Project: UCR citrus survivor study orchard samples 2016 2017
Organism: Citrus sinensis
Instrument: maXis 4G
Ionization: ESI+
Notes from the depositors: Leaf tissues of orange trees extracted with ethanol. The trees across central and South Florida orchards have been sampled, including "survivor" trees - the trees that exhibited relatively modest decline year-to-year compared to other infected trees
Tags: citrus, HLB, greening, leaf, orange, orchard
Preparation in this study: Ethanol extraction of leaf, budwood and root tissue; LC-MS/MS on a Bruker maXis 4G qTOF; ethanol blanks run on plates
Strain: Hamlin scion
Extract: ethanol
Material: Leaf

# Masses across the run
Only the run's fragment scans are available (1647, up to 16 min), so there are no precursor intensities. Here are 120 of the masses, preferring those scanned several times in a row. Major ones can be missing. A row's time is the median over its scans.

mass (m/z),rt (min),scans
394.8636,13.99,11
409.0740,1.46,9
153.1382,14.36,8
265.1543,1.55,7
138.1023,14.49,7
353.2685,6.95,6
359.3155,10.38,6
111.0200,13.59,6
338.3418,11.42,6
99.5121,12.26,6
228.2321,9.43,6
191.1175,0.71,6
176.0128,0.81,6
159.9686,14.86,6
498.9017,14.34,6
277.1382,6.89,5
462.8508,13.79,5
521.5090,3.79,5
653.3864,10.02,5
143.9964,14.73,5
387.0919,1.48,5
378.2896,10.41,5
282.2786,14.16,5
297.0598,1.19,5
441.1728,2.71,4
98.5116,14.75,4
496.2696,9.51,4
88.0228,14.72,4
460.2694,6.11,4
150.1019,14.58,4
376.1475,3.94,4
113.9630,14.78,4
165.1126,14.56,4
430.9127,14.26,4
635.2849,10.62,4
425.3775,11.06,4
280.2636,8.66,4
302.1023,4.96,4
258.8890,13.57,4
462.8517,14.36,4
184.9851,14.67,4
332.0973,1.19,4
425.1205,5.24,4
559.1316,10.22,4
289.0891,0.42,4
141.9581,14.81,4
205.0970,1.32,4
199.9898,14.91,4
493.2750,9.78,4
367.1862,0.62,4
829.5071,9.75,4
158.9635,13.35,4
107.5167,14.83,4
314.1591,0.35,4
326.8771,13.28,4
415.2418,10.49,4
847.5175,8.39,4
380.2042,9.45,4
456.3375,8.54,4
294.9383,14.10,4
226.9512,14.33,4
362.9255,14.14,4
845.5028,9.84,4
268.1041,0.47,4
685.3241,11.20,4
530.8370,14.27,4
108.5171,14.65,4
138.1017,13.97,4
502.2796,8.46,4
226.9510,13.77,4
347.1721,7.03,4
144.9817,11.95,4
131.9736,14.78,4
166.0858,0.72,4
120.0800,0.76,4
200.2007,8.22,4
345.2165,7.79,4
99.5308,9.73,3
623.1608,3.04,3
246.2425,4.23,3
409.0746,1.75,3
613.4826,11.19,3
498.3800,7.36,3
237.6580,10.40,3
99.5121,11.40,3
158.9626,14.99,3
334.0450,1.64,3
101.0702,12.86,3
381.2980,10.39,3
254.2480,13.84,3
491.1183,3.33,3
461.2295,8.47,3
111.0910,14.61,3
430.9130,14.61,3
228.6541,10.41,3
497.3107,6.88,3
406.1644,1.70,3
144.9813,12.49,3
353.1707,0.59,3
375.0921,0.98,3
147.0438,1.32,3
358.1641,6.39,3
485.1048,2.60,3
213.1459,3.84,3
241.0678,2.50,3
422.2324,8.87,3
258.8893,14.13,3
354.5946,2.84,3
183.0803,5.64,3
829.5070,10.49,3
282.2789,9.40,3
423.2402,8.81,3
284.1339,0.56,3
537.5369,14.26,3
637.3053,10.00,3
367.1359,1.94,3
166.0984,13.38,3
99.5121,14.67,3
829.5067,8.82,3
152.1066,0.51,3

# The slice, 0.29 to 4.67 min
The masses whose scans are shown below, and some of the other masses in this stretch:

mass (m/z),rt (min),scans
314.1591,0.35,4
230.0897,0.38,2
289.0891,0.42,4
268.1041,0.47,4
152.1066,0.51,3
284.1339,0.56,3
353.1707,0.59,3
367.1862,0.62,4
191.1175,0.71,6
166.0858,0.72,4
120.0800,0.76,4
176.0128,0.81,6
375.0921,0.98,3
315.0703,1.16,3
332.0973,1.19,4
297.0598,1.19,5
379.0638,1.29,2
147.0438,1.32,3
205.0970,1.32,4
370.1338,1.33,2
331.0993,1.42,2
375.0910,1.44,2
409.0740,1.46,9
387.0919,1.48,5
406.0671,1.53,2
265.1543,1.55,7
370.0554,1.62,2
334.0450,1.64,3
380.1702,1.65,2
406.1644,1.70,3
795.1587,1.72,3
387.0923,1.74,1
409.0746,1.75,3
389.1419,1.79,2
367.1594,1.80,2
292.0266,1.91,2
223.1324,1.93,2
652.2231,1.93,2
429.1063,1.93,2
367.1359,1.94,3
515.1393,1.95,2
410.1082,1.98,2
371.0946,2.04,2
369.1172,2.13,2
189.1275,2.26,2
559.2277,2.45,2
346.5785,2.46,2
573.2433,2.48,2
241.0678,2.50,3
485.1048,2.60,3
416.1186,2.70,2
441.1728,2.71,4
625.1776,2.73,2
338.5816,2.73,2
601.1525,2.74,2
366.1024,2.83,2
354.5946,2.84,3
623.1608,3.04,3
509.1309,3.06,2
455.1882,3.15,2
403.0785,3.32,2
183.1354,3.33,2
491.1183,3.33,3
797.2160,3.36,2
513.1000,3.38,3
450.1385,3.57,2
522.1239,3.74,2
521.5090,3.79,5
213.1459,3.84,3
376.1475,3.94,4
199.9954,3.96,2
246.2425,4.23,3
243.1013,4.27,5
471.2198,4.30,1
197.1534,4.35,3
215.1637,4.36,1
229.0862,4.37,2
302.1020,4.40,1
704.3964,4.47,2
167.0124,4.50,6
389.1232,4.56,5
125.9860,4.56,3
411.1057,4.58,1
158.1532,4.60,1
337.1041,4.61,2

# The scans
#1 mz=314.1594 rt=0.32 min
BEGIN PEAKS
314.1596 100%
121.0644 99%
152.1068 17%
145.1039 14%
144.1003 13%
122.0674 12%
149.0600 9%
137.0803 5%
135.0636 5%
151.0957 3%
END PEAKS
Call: C15H24NO6+; most likely C15H23NO6 as [M+H]+. No structure assigned. Confidence 0.92.
Peak formulas, by exact mass: m/z 314.1596 C15H24NO6+ (precursor); m/z 152.1068 C9H14NO+; m/z 149.0600 C9H9O2+; m/z 144.1003 C7H14NO2+; m/z 137.0803 C5H13O4+; m/z 135.0636 C5H11O4+; m/z 121.0644 C8H9O+
Candidates for C15H23NO6 [M+H]+, with the chance of each: 0.19 CNCCc1ccc(OC2OC(CO)C(O)C(O)C2O)cc1 (in silico); 0.81 something else

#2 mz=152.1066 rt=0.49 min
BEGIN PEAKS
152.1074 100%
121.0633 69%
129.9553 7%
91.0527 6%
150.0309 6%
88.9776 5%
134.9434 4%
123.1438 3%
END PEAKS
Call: Composition C9H14NO+; not identified further. Confidence 1.00.
Peak formulas, by exact mass: m/z 152.1074 C9H14NO+ (precursor); m/z 121.0633 C8H9O+ loss of CH5N; m/z 91.0527 C7H7+ loss of C2H7NO

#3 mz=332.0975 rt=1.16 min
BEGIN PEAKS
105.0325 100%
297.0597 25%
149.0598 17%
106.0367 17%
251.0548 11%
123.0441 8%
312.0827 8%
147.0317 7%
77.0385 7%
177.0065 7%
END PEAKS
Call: C13H18NO9+; most likely C13H14O9 as [M+NH4]+. No structure assigned. Confidence 0.94.
Peak formulas, by exact mass: m/z 297.0597 C13H13O8+ loss of H2O + NH3; m/z 251.0548 C12H11O6+; m/z 149.0598 C9H9O2+; m/z 123.0441 C7H7O2+; m/z 105.0325 C7H5O+; m/z 77.0385 C6H5+
Candidates for C13H14O9 [M+NH4]+, with the chance of each: 0.50 2-benzoyloxy-3,4,5-trihydroxyhexanedioic acid, O=C(OC(C(=O)O)C(O)C(O)C(O)C(=O)O)c1ccccc1; 0.04 O=C(OC(C(O)C(=O)O)C(O)C(O)C(=O)O)c1ccccc1 (in silico); 0.46 something else

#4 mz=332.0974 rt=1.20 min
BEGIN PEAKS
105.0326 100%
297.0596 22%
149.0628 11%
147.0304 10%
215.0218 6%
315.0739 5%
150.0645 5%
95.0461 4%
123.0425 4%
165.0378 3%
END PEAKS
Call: C13H18NO9+; most likely C13H14O9 as [M+NH4]+. No structure assigned. Confidence 0.95.
Peak formulas, by exact mass: m/z 297.0596 C13H13O8+ loss of H2O + NH3; m/z 105.0326 C7H5O+
Candidates for C13H14O9 [M+NH4]+, with the chance of each: 0.50 2-benzoyloxy-3,4,5-trihydroxyhexanedioic acid, O=C(OC(C(=O)O)C(O)C(O)C(O)C(=O)O)c1ccccc1; 0.04 O=C(OC(C(O)C(=O)O)C(O)C(O)C(=O)O)c1ccccc1 (in silico); 0.46 something else

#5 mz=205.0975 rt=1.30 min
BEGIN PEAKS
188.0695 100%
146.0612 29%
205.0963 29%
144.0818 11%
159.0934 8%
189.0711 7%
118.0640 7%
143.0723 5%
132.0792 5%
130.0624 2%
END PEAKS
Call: Level 2: Tryptophan | C11H12N2O2 | [M+H]+ | NC(Cc1c[nH]c2ccccc12)C(=O)O The isomer O=C(O)CNCc1c[nH]c2ccccc12 fits about as well. Belongs to Indoles and derivatives.
Peak formulas, by exact mass: m/z 205.0963 C11H13N2O2+ (precursor); m/z 188.0695 C11H10NO2+ loss of NH3; m/z 146.0612 C9H8NO+ loss of C2H5NO; m/z 144.0818 C10H10N+ loss of CH3NO2; m/z 132.0792 C9H10N+ loss of C2H3NO2; m/z 118.0640 C8H8N+ loss of C3H5NO2

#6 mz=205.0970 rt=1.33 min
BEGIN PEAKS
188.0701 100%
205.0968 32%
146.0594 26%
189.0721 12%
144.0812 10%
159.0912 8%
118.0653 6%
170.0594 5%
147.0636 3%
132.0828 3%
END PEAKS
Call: Level 2: Tryptophan | C11H12N2O2 | [M+H]+ | OC(=O)C(N)Cc1c[nH]c2ccccc12 Could also be O=C(O)CNCc1c[nH]c2ccccc12. Compound class: Organoheterocyclic compounds / Indoles and derivatives.
Peak formulas, by exact mass: m/z 205.0968 C11H13N2O2+ (precursor); m/z 188.0701 C11H10NO2+ loss of NH3; m/z 170.0594 C11H8NO+ loss of H2O + NH3; m/z 159.0912 C10H11N2+ loss of CH2O2; m/z 146.0594 C9H8NO+ loss of C2H5NO; m/z 144.0812 C10H10N+ loss of CH3NO2; m/z 118.0653 C8H8N+ loss of C3H5NO2

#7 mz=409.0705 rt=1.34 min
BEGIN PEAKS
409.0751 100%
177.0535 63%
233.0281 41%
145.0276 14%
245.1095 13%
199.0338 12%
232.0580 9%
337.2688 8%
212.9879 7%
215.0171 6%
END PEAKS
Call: Likely O-Feruloylgalactaric acid, COc1cc(C=CC(=O)OC(C(=O)O)C(O)C(O)C(O)C(=O)O)ccc1O (C16H18O11, [M+Na]+). Confidence 0.80. Likely class: Organooxygen compounds. A better scan would help confirm this.
Peak formulas, by exact mass: m/z 409.0751 C16H18NaO11+ (precursor); m/z 145.0276 C9H5O2+
Candidates for C16H18O11 [M+Na]+, with the chance of each: 0.80 O-Feruloylgalactaric acid, COc1cc(C=CC(=O)OC(C(=O)O)C(O)C(O)C(O)C(=O)O)ccc1O; 0.20 something else

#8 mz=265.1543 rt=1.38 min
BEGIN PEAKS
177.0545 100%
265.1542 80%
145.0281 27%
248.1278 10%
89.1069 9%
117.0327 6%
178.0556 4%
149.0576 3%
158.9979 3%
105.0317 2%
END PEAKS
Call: [M+H]+, C14H20N2O3, COc1cc(C=CC(=O)NCCCCN)ccc1O, Feruloylputrescine [level 2]. Compound class: Cinnamic acids and derivatives.
Peak formulas, by exact mass: m/z 265.1542 C14H21N2O3+ (precursor); m/z 248.1278 C14H18NO3+ loss of NH3; m/z 177.0545 C10H9O3+ feruloyl acylium; m/z 145.0281 C9H5O2+; m/z 117.0327 C8H5O+; m/z 89.1069 C4H13N2+ from *NCCCCN

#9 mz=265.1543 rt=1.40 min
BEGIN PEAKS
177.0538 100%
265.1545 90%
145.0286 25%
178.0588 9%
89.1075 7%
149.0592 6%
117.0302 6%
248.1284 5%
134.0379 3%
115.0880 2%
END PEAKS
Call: Level 2: Feruloylputrescine | C14H20N2O3 | [M+H]+ | O=C(C=Cc1ccc(O)c(OC)c1)NCCCCN. (Phenylpropanoids and polyketides > Cinnamic acids and derivatives).
Peak formulas, by exact mass: m/z 265.1545 C14H21N2O3+ (precursor); m/z 248.1284 C14H18NO3+ loss of NH3; m/z 177.0538 C10H9O3+ feruloyl acylium; m/z 149.0592 C9H9O2+ from *C=Cc1ccc(O)c(OC)c1; m/z 145.0286 C9H5O2+; m/z 117.0302 C3H5N2O3+; m/z 89.1075 C4H13N2+ from *NCCCCN

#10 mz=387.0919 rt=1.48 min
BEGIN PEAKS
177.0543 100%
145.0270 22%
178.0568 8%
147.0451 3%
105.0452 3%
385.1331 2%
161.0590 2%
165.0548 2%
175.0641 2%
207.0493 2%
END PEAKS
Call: Comes out with scan 7, and together they fit one molecule, C16H18O11, as [M+Na]+ there and [M+H]+ here. The ion is then C16H19O11+.
Peak formulas, by exact mass: m/z 177.0543 C10H9O3+; m/z 145.0270 C9H5O2+

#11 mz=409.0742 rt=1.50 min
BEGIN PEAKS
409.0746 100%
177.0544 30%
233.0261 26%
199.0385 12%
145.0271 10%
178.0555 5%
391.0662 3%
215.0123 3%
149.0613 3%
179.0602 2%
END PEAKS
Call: Composition C16H18NaO11+; not identified further. Confidence 0.98. Likely class: Organooxygen compounds.
Peak formulas, by exact mass: m/z 409.0746 C16H18NaO11+ (precursor); m/z 391.0662 C16H16NaO10+ loss of H2O; m/z 233.0261 C6H10NaO8+; m/z 199.0385 C12H7O3+; m/z 177.0544 C10H9O3+

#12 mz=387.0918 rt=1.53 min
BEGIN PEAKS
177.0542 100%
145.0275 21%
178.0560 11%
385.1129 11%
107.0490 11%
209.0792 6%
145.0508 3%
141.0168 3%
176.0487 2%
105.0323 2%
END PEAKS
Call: Appears at about the same time as scan 7, and together they fit one molecule, C16H18O11, as [M+Na]+ there and [M+H]+ here. That would make the ion C16H19O11+.
Peak formulas, by exact mass: m/z 209.0792 C11H13O4+; m/z 177.0542 C10H9O3+; m/z 145.0275 C9H5O2+; m/z 107.0490 C7H7O+

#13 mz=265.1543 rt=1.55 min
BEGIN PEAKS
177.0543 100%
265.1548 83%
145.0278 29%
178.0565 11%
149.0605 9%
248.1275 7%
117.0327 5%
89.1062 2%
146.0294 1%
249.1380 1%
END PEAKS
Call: Level 2: Feruloylputrescine | C14H20N2O3 | [M+H]+ | COc1cc(C=CC(=O)NCCCCN)ccc1O. (Phenylpropanoids and polyketides / Cinnamic acids and derivatives).
Peak formulas, by exact mass: m/z 265.1548 C14H21N2O3+ (precursor); m/z 248.1275 C14H18NO3+ loss of NH3; m/z 177.0543 C10H9O3+ feruloyl acylium; m/z 149.0605 C9H9O2+ from *C=Cc1ccc(O)c(OC)c1; m/z 145.0278 C9H5O2+; m/z 117.0327 C8H5O+; m/z 89.1062 C4H13N2+ from *NCCCCN

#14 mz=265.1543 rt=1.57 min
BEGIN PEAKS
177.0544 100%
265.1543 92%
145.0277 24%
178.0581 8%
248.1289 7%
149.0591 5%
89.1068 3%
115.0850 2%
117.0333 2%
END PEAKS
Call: Feruloylputrescine, C14H20N2O3, [M+H]+, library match (level 2). SMILES COc1cc(C=CC(=O)NCCCCN)ccc1O. (Phenylpropanoids and polyketides / Cinnamic acids and derivatives).
Peak formulas, by exact mass: m/z 265.1543 C14H21N2O3+ (precursor); m/z 248.1289 C14H18NO3+ loss of NH3; m/z 177.0544 C10H9O3+ feruloyl acylium; m/z 149.0591 C9H9O2+ from *C=Cc1ccc(O)c(OC)c1; m/z 145.0277 C9H5O2+; m/z 117.0333 C8H5O+; m/z 115.0850 C5H11N2O+ from *C(=O)NCCCCN; m/z 89.1068 C4H13N2+ from *NCCCCN

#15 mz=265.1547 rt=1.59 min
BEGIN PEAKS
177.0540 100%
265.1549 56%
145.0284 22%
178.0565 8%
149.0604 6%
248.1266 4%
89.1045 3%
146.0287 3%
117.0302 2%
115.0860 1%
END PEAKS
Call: Feruloylputrescine, C14H20N2O3, [M+H]+, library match (level 2). SMILES COc1cc(C=CC(=O)NCCCCN)ccc1O. Compound class: Cinnamic acids and derivatives.
Peak formulas, by exact mass: m/z 265.1549 C14H21N2O3+ (precursor); m/z 248.1266 C14H18NO3+ loss of NH3; m/z 177.0540 C10H9O3+ feruloyl acylium; m/z 149.0604 C9H9O2+ from *C=Cc1ccc(O)c(OC)c1; m/z 145.0284 C9H5O2+; m/z 117.0302 C3H5N2O3+; m/z 115.0860 C5H11N2O+ from *C(=O)NCCCCN

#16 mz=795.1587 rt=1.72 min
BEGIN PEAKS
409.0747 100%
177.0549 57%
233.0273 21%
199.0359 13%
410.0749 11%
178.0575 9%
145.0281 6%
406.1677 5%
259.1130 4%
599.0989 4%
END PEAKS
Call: Composition C32H36NaO22+; not identified further. Confidence 0.97. Likely class: Organooxygen compounds.
Peak formulas, by exact mass: m/z 199.0359 C10H8NaO3+; m/z 177.0549 C10H9O3+; m/z 145.0281 C9H5O2+

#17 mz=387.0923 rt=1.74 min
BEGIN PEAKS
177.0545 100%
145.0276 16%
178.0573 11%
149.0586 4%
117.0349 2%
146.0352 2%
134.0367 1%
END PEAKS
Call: [M+H]+ of C16H18O11; best candidate, uncertain: O-Feruloylgalactaric acid, COc1cc(C=CC(=O)OC(C(=O)O)C(O)C(O)C(O)C(=O)O)ccc1O. Confidence 0.50.
Peak formulas, by exact mass: m/z 177.0545 C10H9O3+; m/z 145.0276 C9H5O2+
Candidates for C16H18O11 [M+H]+, with the chance of each: 0.50 O-Feruloylgalactaric acid, COc1cc(C=CC(=O)OC(C(=O)O)C(O)C(O)C(O)C(=O)O)ccc1O; 0.50 something else

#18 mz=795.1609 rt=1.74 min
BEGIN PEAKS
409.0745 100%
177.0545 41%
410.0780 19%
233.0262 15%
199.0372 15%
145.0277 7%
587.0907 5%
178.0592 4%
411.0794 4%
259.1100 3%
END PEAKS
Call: Comes out with scan 17, and together they fit one molecule, C16H18O11, as [M+H]+ there and [2M+Na]+ here. The ion is then C32H36NaO22+.
Peak formulas, by exact mass: m/z 587.0907 C23H23O18+; m/z 233.0262 C6H10NaO8+; m/z 177.0545 C10H9O3+; m/z 145.0277 C9H5O2+

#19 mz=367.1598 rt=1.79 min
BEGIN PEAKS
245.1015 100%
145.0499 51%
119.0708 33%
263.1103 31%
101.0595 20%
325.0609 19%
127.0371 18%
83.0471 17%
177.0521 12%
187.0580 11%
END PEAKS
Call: C15H27O10+; most likely C15H26O10 as [M+H]+. No structure assigned. Confidence 0.95. Likely class: Saccharolipids.
Peak formulas, by exact mass: m/z 263.1103 C11H19O7+; m/z 245.1015 C11H17O6+; m/z 145.0499 C6H9O4+; m/z 119.0708 C5H11O3+; m/z 101.0595 C5H9O2+

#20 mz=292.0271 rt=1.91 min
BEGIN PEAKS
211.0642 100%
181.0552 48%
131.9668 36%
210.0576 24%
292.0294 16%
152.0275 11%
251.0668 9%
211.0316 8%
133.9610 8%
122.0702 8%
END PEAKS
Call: Formula C8H10ClN5O3S, ion [M+H]+. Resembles Thiamethoxam (N1(C)COCN(Cc2cnc(Cl)s2)C1=N[N+](=O)[O-]) but not peak for peak; possibly an isomer. Compound class: Azoles.
Peak formulas, by exact mass: m/z 292.0294 C8H11ClN5O3S+ (precursor); m/z 211.0642 C8H11N4OS+ loss of ClNO2; m/z 181.0552 C7H9N4S+; m/z 152.0275 C6H6N3S+; m/z 131.9668 C4H3ClNS+; m/z 122.0702 C6H8N3+

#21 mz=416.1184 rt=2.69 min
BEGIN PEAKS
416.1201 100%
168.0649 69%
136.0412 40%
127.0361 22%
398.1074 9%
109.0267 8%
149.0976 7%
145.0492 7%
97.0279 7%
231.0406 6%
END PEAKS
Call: C17H22NO11+; most likely C17H21NO11 as [M+H]+. No structure assigned. A better scan would help confirm this. Confidence 0.92.
Peak formulas, by exact mass: m/z 416.1201 C17H22NO11+ (precursor); m/z 398.1074 C17H20NO10+ loss of H2O; m/z 168.0649 C8H10NO3+; m/z 145.0492 C6H9O4+; m/z 97.0279 C5H5O2+

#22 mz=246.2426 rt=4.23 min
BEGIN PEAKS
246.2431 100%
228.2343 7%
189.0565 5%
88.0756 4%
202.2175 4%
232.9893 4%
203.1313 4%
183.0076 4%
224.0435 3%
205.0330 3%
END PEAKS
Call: Tentative composition C14H32NO2+.

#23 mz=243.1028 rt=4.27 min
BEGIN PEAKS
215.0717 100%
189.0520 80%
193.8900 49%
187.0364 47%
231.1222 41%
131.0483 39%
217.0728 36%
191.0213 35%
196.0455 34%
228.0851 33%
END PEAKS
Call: Composition C15H15O3+; not identified further. A better scan would help confirm this.

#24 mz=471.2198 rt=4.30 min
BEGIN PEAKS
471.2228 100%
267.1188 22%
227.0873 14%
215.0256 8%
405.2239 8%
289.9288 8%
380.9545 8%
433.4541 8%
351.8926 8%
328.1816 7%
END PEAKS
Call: Tentative composition C21H36NaO10+. A better scan would help confirm this.

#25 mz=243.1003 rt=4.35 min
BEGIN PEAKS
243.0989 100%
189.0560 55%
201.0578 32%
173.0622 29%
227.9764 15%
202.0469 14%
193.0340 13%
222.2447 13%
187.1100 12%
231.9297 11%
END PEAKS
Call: Tentative composition C15H15O3+.

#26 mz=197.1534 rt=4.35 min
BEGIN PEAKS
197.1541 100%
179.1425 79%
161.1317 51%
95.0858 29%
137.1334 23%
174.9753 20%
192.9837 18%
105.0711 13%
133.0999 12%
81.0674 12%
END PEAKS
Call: Composition C12H21O2+; not identified further. A better scan would help confirm this. Confidence 0.98.
Peak formulas, by exact mass: m/z 197.1541 C12H21O2+ (precursor); m/z 179.1425 C12H19O+ loss of H2O; m/z 161.1317 C12H17+ loss of 2 H2O; m/z 137.1334 C10H17+ loss of C2H4O2; m/z 133.0999 C10H13+; m/z 105.0711 C8H9+; m/z 95.0858 C7H11+
Candidates for C12H20O2 [M+H]+, with the chance of each: 0.22 6-Dodecen-4-olide, CCCCCC=CCC1CCC(=O)O1; 0.10 8-methyl-5-propan-2-yl-1-oxaspiro[3.5]nonan-2-one, CC1CCC(C(C)C)C2(CC(=O)O2)C1; 0.10 2-butyl-3,6,7,8-tetrahydro-2H-oxonin-9-one, CCCCC1CC=CCCCC(=O)O1; 0.06 3-oxabicyclo[8.2.1]tridecan-4-one, O=C1CCCCCC2CCC(CO1)C2; 0.52 something else

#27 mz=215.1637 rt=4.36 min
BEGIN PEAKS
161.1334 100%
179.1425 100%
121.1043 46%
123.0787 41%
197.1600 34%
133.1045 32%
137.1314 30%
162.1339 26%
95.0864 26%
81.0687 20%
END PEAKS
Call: C12H23O3+; most likely C12H22O3 as [M+H]+. No structure assigned.

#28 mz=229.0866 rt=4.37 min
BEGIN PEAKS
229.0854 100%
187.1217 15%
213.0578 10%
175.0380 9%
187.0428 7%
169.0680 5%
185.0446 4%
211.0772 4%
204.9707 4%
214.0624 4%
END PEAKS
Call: Tentative composition C14H13O3+.

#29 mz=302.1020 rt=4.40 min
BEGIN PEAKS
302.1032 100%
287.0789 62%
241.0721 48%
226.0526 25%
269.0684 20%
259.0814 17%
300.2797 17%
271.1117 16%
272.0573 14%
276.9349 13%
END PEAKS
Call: Composition C16H16NO5+; not identified further.

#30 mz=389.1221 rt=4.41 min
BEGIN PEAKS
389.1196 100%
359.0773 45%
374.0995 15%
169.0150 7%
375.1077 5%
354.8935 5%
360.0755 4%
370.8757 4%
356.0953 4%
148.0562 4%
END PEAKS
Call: C20H21O8+; most likely C20H20O8 as [M+H]+. No structure assigned. Confidence 0.84. Likely class: Flavonoids.
Peak formulas, by exact mass: m/z 389.1196 C20H21O8+ (precursor); m/z 375.1077 C19H19O8+ loss of CH2; m/z 359.0773 C18H15O8+ loss of C2H6

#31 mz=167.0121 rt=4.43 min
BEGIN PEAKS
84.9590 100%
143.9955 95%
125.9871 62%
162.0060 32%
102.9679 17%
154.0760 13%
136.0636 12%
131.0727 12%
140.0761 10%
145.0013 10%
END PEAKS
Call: Likely inorganic or metal-containing ion. Confidence 0.80.

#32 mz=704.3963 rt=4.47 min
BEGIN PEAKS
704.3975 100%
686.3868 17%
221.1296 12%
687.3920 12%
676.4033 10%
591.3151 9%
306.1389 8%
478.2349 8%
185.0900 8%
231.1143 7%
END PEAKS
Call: C34H54N7O9+; most likely C34H53N7O9 as [M+H]+. No structure assigned. Confidence 0.83. Likely class: Carboxylic acids and derivatives. A better scan would help confirm this.
Peak formulas, by exact mass: m/z 704.3975 C34H54N7O9+ (precursor); m/z 686.3868 C34H52N7O8+ loss of H2O; m/z 676.4033 C33H54N7O8+ loss of CO; m/z 231.1143 C13H15N2O2+; m/z 221.1296 C12H17N2O2+

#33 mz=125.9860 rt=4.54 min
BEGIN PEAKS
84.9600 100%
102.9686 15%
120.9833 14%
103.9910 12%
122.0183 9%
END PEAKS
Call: Reads as calcium adduct ion (CaC3H4NO2+). Confidence 0.89.

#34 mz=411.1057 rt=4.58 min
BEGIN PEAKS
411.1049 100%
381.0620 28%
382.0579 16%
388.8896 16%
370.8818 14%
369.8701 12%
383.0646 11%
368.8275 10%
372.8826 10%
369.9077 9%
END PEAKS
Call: Appears at about the same time as scan 30, and together they fit one molecule, C20H20O8, as [M+H]+ there and [M+Na]+ here. So this ion is probably C20H20NaO8+.

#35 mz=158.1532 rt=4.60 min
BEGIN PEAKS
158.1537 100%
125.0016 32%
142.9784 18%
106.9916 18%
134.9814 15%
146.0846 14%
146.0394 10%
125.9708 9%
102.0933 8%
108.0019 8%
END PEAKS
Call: Tentative composition C9H20NO+. A better scan would help confirm this.

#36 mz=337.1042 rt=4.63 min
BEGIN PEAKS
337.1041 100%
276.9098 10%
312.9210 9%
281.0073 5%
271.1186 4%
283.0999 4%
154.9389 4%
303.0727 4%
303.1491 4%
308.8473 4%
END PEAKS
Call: Tentative composition C18H18NaO5+. Another ion of the same compound would help confirm this.

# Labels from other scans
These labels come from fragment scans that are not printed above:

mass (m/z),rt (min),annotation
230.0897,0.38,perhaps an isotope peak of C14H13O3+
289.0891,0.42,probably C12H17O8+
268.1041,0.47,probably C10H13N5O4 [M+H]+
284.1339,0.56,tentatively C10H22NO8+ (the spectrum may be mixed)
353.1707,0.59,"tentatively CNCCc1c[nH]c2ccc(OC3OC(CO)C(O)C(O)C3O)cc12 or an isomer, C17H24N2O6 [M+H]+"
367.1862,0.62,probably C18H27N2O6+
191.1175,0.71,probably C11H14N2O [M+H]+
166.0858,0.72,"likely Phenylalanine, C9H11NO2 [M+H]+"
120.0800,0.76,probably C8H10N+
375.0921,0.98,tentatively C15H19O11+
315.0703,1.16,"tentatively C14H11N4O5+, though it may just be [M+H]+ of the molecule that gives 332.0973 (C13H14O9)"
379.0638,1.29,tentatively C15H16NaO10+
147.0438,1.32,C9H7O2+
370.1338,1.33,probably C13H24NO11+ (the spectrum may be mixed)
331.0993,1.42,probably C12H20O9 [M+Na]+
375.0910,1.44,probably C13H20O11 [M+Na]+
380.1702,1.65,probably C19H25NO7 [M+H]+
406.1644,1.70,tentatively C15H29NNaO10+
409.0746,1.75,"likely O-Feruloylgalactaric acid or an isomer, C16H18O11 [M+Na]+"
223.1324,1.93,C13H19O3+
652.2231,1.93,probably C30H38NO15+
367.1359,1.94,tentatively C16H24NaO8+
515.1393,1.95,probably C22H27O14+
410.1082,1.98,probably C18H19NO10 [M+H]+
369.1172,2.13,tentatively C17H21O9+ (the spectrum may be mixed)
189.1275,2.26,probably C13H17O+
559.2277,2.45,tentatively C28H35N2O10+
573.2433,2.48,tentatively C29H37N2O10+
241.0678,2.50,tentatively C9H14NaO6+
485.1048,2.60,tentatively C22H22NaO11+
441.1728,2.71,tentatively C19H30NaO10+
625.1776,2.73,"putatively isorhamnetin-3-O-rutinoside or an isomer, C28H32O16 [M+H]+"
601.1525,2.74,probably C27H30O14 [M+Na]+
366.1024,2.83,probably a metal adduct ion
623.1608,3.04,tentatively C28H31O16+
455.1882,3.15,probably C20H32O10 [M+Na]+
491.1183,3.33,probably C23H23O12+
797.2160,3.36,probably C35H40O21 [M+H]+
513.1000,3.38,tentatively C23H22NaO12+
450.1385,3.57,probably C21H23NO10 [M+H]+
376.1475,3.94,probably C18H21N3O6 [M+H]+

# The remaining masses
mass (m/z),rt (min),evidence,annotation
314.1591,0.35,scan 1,probably C15H23NO6 [M+H]+
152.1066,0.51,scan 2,C9H14NO+
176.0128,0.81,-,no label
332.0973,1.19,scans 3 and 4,probably C13H14O9 [M+NH4]+
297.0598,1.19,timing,probably [M+H-H2O]+ of the molecule that gives 332.0973 (C13H14O9)
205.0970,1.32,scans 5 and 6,"putatively Tryptophan or an isomer, C11H12N2O2 [M+H]+"
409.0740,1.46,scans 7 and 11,"likely O-Feruloylgalactaric acid, C16H18O11 [M+Na]+"
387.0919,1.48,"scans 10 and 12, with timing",probably [M+H]+ of the molecule that gives 409.0740 (likely O-Feruloylgalactaric acid)
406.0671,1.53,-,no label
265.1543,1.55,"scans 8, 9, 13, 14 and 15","putatively Feruloylputrescine, C14H20N2O3 [M+H]+"
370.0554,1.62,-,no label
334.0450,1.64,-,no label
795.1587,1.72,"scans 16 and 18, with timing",probably [2M+Na]+ of the molecule that gives 409.0746 (likely O-Feruloylgalactaric acid or an isomer)
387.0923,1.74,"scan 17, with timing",probably [M+H]+ of the molecule that gives 409.0746 (likely O-Feruloylgalactaric acid or an isomer)
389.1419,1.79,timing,probably [M+Na]+ of the molecule that gives 367.1594 (C15H26O10)
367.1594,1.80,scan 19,probably C15H26O10 [M+H]+
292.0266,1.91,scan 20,"tentatively Thiamethoxam or an isomer, C8H10ClN5O3S [M+H]+"
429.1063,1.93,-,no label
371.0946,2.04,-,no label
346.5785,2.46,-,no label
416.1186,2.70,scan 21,probably C17H21NO11 [M+H]+
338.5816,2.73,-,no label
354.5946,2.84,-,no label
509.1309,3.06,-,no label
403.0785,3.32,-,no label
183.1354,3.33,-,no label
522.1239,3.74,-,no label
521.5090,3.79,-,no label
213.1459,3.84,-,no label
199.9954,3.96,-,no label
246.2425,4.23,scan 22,tentatively C14H32NO2+
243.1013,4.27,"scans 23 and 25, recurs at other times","probably C15H15O3+ (perhaps background, or a peak's tail)"
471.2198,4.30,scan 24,tentatively C21H36NaO10+
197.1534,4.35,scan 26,probably C12H21O2+
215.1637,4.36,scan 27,probably C12H22O3 [M+H]+
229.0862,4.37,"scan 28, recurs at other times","tentatively C14H13O3+ (perhaps background, or a peak's tail)"
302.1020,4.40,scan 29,probably C16H16NO5+
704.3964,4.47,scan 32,probably C34H53N7O9 [M+H]+
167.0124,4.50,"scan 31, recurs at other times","probably an inorganic or metal-containing ion (perhaps background, or a peak's tail)"
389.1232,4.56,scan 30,probably C20H20O8 [M+H]+
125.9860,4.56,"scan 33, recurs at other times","probably a calcium adduct ion (perhaps background, or a peak's tail)"
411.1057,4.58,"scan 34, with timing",probably [M+Na]+ of the molecule that gives 389.1232 (C20H20O8)
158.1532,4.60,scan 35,tentatively C9H20NO+
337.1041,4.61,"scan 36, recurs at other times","tentatively C18H18NaO5+ (perhaps background, or a peak's tail)"

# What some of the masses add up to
- At 1.19 min, 2 masses probably come from one molecule, C13H14O9: 332.0973 [M+NH4]+ and 297.0598 [M+H-H2O]+.
- At 1.46 min, 2 masses probably come from one molecule, likely O-Feruloylgalactaric acid (C16H18O11): 409.0740 [M+Na]+ and 387.0919 [M+H]+.
- At 1.75 min, 3 masses probably come from one molecule, likely O-Feruloylgalactaric acid or an isomer (C16H18O11): 409.0746 [M+Na]+, 387.0923 [M+H]+ and 795.1587 [2M+Na]+.
- At 1.80 min, 2 masses probably come from one molecule, C15H26O10: 367.1594 [M+H]+ and 389.1419 [M+Na]+.
- At 4.56 min, 2 masses probably come from one molecule, C20H20O8: 389.1232 [M+H]+ and 411.1057 [M+Na]+.